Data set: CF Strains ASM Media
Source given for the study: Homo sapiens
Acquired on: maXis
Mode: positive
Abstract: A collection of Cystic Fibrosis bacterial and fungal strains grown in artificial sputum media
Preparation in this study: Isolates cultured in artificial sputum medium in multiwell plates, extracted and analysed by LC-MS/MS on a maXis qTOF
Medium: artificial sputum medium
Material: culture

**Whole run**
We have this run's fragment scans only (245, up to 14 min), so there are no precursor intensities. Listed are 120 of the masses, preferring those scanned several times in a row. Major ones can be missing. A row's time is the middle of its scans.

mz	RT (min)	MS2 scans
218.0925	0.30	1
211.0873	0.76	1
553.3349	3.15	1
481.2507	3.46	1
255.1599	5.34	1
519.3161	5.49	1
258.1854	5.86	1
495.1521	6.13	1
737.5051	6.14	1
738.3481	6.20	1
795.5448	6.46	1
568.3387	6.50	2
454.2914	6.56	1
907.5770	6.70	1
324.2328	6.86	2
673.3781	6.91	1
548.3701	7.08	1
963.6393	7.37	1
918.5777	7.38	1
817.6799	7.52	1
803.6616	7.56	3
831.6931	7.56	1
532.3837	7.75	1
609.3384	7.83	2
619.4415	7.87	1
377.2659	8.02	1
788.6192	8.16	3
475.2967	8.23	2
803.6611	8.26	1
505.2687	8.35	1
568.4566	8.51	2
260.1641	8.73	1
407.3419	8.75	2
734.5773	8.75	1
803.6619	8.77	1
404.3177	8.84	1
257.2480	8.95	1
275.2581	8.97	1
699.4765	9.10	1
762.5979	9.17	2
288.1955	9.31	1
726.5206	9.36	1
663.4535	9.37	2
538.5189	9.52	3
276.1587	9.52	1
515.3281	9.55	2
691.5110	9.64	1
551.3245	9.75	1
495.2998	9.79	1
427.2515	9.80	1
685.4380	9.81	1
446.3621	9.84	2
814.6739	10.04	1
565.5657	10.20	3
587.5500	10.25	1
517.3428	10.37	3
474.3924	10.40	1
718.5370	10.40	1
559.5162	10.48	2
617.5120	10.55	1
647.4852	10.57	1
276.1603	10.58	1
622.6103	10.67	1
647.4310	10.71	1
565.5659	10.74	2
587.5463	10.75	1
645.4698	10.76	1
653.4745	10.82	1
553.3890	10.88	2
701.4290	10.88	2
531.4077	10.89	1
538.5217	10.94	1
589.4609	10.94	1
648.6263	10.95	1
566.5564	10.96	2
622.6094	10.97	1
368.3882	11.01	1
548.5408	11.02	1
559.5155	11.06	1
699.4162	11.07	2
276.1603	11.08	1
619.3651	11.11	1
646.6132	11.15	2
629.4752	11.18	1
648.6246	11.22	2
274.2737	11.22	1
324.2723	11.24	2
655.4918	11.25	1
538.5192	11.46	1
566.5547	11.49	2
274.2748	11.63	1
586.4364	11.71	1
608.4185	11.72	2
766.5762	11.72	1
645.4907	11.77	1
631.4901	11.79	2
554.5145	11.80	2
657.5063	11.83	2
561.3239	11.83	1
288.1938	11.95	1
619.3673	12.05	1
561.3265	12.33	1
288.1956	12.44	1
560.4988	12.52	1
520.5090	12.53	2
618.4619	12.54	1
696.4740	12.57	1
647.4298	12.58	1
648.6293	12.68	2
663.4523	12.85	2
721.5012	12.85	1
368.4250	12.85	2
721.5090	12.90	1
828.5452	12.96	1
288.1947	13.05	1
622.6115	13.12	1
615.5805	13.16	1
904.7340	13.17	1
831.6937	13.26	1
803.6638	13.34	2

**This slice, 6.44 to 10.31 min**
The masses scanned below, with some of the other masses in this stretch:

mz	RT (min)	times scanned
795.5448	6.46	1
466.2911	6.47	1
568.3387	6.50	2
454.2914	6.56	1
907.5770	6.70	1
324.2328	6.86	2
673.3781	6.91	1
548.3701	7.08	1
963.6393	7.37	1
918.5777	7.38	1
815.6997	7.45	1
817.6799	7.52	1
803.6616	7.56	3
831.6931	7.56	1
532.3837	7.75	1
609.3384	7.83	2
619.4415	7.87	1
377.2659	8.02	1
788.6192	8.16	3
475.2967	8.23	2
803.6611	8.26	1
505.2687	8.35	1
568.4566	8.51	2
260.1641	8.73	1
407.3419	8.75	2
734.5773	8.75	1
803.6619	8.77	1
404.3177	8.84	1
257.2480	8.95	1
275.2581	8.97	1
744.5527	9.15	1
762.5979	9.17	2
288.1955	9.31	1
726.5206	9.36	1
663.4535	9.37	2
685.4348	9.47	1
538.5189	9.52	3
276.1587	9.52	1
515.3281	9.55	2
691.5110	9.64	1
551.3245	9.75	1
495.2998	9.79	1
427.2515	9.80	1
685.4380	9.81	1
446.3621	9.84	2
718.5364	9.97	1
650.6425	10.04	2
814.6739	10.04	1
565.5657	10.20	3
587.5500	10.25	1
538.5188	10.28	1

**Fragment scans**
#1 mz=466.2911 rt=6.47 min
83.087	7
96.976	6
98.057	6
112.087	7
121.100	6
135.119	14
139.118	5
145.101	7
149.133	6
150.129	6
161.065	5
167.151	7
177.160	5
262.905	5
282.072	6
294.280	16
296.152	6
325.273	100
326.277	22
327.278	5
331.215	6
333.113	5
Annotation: Level 3: LPE 17:1 | C22H44NO7P | [M+H]+.
Fragment ions: 121.100 C9H13+; 145.101 C11H13+; 149.133 C11H17+; 150.129 C10H16N+; 282.072 C9H17NO7P+; 294.280 C19H36NO+; 325.273 C20H37O3+

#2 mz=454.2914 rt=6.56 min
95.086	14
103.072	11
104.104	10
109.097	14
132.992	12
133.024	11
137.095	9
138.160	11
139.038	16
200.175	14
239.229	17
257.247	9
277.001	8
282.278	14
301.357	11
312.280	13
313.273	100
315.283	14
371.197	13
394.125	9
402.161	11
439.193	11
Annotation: Lipid: LPE 16:0 (C21H44NO7P, [M+H]+).
Fragment ions: 95.086 C7H11+; 139.038 C7H7O3+; 257.247 C16H33O2+; 282.278 C18H36NO+; 313.273 C19H37O3+

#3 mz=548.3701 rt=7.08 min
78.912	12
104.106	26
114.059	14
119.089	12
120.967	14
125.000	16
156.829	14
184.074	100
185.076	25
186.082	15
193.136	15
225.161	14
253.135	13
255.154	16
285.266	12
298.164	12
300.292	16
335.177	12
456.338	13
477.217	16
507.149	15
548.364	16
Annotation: Lipid: LPC 20:2 (C28H54NO7P, [M+H]+).
Fragment ions: 104.106 C5H14NO+; 125.000 C2H6O4P+; 184.074 C5H15NO4P+; 225.161 C10H26O3P+; 300.292 C18H38NO2+

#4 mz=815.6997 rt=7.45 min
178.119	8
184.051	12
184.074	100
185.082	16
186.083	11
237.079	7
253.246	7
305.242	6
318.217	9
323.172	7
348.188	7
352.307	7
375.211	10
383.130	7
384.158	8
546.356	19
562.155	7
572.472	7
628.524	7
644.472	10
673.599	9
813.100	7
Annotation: [M+H]+ of SM 42:1;O2, C47H95N2O6P (rule-based lipid annotation).
Fragment ions: 184.074 C5H15NO4P+; 318.217 C16H33NO3P+; 323.172 C13H28N2O5P+; 673.599 C39H82N2O4P+

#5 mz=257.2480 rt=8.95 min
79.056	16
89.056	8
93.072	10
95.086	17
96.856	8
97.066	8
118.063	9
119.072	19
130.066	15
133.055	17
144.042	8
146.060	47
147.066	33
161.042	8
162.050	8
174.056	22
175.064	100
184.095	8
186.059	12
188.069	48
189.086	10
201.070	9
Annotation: Tentative composition C16H33O2+. Some main peaks are unassigned, so the spectrum may be mixed.

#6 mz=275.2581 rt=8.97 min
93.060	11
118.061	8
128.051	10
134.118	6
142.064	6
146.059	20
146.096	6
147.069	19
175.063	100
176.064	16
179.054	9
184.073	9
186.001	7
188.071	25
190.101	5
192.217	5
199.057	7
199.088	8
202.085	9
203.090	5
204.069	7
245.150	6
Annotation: Unknown.

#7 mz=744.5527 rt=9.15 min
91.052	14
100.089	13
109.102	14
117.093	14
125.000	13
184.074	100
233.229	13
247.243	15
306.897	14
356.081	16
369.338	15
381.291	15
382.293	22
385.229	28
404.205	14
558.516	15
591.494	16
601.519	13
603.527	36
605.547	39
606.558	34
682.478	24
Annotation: Tentative composition C41H79NO8P+. Confidence 0.75. Likely class: Glycerophospholipids.
Fragment ions: 109.102 C8H13+; 125.000 C2H6O4P+; 247.243 C18H31+; 369.338 C23H45O3+; 382.293 C22H40NO4+; 601.519 C39H69O4+; 682.478 C38H69NO7P+

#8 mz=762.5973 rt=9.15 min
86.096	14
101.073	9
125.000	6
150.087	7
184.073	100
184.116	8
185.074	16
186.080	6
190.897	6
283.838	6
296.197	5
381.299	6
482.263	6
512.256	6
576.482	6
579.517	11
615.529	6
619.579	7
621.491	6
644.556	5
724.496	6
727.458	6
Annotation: phosphatidylcholine; PC 34:0; C42H84NO8P; [M+H]+.
Fragment ions: 86.096 C5H12N+; 125.000 C2H6O4P+; 184.073 C5H15NO4P+; 296.197 C13H31NO4P+; 381.299 C23H41O4+; 579.517 C40H67O2+; 619.579 C37H80O4P+; 621.491 C34H70O7P+

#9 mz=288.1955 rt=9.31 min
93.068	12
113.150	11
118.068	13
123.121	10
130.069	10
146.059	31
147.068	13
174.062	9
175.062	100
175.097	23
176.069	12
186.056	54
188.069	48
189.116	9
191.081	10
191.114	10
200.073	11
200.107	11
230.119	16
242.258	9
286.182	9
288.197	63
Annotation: The ion is C18H26NO2+. Confidence 0.96. Likely class: Quinolines and derivatives.
Fragment ions: 146.059 C9H8NO+; 188.069 C11H10NO2+; 200.107 C13H14NO+; 230.119 C14H16NO2+; 288.197 precursor

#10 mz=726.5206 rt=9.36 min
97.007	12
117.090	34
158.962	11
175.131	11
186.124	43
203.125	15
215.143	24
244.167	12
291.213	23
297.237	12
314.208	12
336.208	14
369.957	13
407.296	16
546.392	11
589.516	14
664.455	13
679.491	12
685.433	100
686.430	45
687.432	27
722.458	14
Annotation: Tentative composition C39H78KNO6P+. This ion alone may not settle the call.

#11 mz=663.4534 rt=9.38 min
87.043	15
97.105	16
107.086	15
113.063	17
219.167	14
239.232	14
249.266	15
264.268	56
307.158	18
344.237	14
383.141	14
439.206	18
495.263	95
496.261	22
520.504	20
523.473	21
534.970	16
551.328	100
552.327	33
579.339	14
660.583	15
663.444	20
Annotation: Tentatively Tris(2,4-di-tert-butylphenyl)phosphate, CC(C)(C)c1ccc(OP(=O)(Oc2ccc(C(C)(C)C)cc2C(C)(C)C)Oc2ccc(C(C)(C)C)cc2C(C)(C)C)c(C(C)(C)C)c1 (C42H63O4P, [M+H]+). Some main peaks are unassigned, so the spectrum may be mixed.

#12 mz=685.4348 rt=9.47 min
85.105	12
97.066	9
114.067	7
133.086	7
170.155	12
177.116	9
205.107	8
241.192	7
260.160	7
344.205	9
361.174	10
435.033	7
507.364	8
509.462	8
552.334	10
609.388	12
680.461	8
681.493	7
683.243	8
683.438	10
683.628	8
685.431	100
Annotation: Tentative composition C42H63NaO4P+. This ion alone may not settle the call.

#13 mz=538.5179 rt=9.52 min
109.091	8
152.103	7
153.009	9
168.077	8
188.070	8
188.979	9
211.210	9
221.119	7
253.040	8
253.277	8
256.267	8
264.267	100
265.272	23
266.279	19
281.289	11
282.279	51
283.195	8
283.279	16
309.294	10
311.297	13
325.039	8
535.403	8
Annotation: Fragments are those of a ceramide. Mass fits Cer 18:1;O2/16:0, C34H67NO3, as [M+H]+.
Fragment ions: 264.267 C18H34N+; 282.279 C18H36NO+; 311.297 C20H39O2+

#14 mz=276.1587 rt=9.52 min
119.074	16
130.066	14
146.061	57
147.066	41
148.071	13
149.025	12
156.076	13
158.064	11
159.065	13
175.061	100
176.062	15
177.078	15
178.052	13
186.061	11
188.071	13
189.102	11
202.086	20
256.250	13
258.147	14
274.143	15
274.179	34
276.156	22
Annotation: C16H22NO3+; most likely C16H21NO3 as [M+H]+. No structure assigned.

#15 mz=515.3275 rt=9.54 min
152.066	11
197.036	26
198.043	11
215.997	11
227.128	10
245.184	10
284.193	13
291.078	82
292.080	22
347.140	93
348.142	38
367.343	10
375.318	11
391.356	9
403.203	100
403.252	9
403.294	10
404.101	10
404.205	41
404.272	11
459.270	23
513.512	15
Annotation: C31H48O4P+; most likely C31H47O4P as [M+H]+. No structure assigned. Confidence 0.82.
Fragment ions: 197.036 C9H10O3P+; 291.078 C15H16O4P+; 347.140 C19H24O4P+; 403.203 C23H32O4P+; 459.270 C27H40O4P+
Chance of each structure for C31H47O4P [M+H]+: CC(=O)CP(=O)(Oc1ccc(C(C)(C)C)cc1C(C)(C)C)Oc1ccc(C(C)(C)C)cc1C(C)(C)C (in silico), p=0.06; CC(C)(C)c1cc2c(c(C(C)(C)C)c1)OP(=O)(O)Oc1c(cc(C(C)(C)C)cc1C(C)(C)C)CCC2, p=0.06; something else, p=0.88

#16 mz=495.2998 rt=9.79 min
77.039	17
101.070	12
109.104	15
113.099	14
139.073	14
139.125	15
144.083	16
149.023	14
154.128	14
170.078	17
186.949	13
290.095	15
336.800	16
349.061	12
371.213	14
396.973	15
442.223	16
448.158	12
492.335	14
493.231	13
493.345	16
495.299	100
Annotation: The ion is C29H45NaO3P+. This ion alone may not settle the call. Some main peaks are unassigned, so the spectrum may be mixed.

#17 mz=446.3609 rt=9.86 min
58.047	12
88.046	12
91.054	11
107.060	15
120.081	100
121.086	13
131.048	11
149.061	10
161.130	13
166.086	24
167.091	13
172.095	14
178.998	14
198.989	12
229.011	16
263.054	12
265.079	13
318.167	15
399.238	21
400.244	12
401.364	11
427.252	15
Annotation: C28H48NO3+; most likely C28H47NO3 as [M+H]+. No structure assigned.

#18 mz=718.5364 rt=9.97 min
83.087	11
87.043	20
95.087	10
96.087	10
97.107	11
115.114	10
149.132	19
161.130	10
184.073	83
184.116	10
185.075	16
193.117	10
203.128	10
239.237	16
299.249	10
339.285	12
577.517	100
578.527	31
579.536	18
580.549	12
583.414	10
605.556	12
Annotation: The ion is C39H77NO8P+. Confidence 0.98. Likely class: Glycerophospholipids.
Fragment ions: 87.043 C4H7O2+; 95.087 C7H11+; 149.132 C11H17+; 184.073 C5H15NO4P+; 203.128 C10H19O4+; 239.237 C16H31O+; 577.517 C37H69O4+; 578.527 C33H73NO4P+; 579.536 C37H71O4+

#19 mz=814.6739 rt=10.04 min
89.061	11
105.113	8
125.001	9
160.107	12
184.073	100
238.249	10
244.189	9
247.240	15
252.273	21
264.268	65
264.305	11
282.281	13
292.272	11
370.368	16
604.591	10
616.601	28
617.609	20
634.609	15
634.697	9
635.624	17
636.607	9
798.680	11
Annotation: Mass differences fit C6H12O6 to 634.609. Low-mass fragments fit 160.107 C6H14N3O2+, 105.113 C3H13N4+.

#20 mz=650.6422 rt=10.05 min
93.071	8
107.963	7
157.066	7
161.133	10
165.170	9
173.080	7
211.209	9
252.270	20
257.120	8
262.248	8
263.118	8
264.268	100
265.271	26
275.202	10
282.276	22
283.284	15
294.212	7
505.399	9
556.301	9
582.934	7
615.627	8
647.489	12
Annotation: Lipid: Cer 18:1;O2/24:0 (C42H83NO3, [M+H]+). Double-bond positions are not determined.
Fragment ions: 161.133 C12H17+; 252.270 C17H34N+; 264.268 C18H34N+

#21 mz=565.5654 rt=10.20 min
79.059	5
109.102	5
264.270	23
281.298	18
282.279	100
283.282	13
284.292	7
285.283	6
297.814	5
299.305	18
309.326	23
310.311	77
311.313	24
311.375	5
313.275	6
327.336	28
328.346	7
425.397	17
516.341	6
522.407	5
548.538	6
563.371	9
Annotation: Likely N-[2-(hexadecanoylamino)ethyl]octadecanamide, CCCCCCCCCCCCCCCCCC(=O)NCCNC(=O)CCCCCCCCCCCCCCC or a close isomer (C36H72N2O2, [M+H]+). Confidence 0.74. Likely class: Fatty Acyls.
Fragment ions: 109.102 C8H13+; 264.270 C18H34N+; 282.279 C18H36NO+; 299.305 C18H39N2O+; 309.326 C20H41N2+; 310.311 C20H40NO+; 327.336 C20H43N2O+; 548.538 C36H70NO2+

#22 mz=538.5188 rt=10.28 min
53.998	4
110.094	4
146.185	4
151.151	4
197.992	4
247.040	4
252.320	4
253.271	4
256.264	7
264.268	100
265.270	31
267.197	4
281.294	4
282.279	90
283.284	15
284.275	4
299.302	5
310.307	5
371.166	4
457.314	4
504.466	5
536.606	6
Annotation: Level 3: Cer 18:1;O2/16:0 | C34H67NO3 | [M+H]+.
Fragment ions: 53.998 C2NO+; 256.264 C16H34NO+; 264.268 C18H34N+; 267.197 C16H27O3+; 282.279 C18H36NO+

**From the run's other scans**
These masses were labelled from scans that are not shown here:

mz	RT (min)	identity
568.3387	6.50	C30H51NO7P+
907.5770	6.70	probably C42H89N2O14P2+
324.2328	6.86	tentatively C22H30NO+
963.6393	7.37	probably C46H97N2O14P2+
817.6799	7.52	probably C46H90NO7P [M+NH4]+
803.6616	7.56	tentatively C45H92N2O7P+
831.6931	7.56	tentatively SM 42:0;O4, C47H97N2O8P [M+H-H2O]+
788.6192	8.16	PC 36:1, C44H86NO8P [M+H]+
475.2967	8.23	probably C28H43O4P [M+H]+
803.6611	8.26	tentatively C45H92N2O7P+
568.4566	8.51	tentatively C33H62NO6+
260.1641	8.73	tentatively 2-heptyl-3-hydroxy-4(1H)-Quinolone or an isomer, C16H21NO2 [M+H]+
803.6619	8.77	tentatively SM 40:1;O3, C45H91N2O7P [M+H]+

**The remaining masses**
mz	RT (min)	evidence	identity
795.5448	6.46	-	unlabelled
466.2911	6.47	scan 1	LPE 17:1, C22H44NO7P [M+H]+
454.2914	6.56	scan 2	LPE 16:0, C21H44NO7P [M+H]+
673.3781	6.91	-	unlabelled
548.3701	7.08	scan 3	LPC 20:2, C28H54NO7P [M+H]+
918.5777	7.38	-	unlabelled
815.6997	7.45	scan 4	SM 42:1;O2, C47H95N2O6P [M+H]+
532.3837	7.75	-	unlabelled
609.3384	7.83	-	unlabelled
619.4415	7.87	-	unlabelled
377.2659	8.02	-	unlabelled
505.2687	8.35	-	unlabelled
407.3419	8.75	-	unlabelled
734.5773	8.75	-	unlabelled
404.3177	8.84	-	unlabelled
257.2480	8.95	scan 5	tentatively C16H33O2+ (the spectrum may be mixed)
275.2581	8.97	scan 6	unlabelled
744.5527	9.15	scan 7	tentatively C41H79NO8P+
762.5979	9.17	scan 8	PC 34:0, C42H84NO8P [M+H]+
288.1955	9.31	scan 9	C18H26NO2+
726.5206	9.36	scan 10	tentatively C39H78KNO6P+
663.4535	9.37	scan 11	tentatively Tris(2,4-di-tert-butylphenyl)phosphate, C42H63O4P [M+H]+ (the spectrum may be mixed), usually a lab contaminant
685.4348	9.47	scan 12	tentatively C42H63NaO4P+
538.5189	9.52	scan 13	Cer 18:1;O2/16:0, C34H67NO3 [M+H]+
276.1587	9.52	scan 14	probably C16H21NO3 [M+H]+
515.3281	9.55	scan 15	probably C31H47O4P [M+H]+
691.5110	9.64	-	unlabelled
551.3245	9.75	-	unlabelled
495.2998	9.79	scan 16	probably C29H45NaO3P+ (the spectrum may be mixed)
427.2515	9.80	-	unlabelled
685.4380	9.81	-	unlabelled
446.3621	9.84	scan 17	probably C28H47NO3 [M+H]+
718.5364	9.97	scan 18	C39H77NO8P+
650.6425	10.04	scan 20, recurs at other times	Cer 18:1;O2/24:0, C42H83NO3 [M+H]+ (perhaps background, or a peak's tail)
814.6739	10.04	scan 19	unlabelled
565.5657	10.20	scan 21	likely N-[2-(hexadecanoylamino)ethyl]octadecanamide or an isomer, C36H72N2O2 [M+H]+, usually a lab contaminant
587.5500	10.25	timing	probably [M+Na]+ of the molecule that gives 565.5657 (likely N-[2-(hexadecanoylamino)ethyl]octadecanamide or an isomer), usually a lab contaminant
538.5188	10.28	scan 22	Cer 18:1;O2/16:0, C34H67NO3 [M+H]+

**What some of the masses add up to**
- At 10.20 min, 2 masses probably come from one molecule, likely N-[2-(hexadecanoylamino)ethyl]octadecanamide or an isomer (C36H72N2O2), usually a lab contaminant: 565.5657 [M+H]+ and 587.5500 [M+Na]+.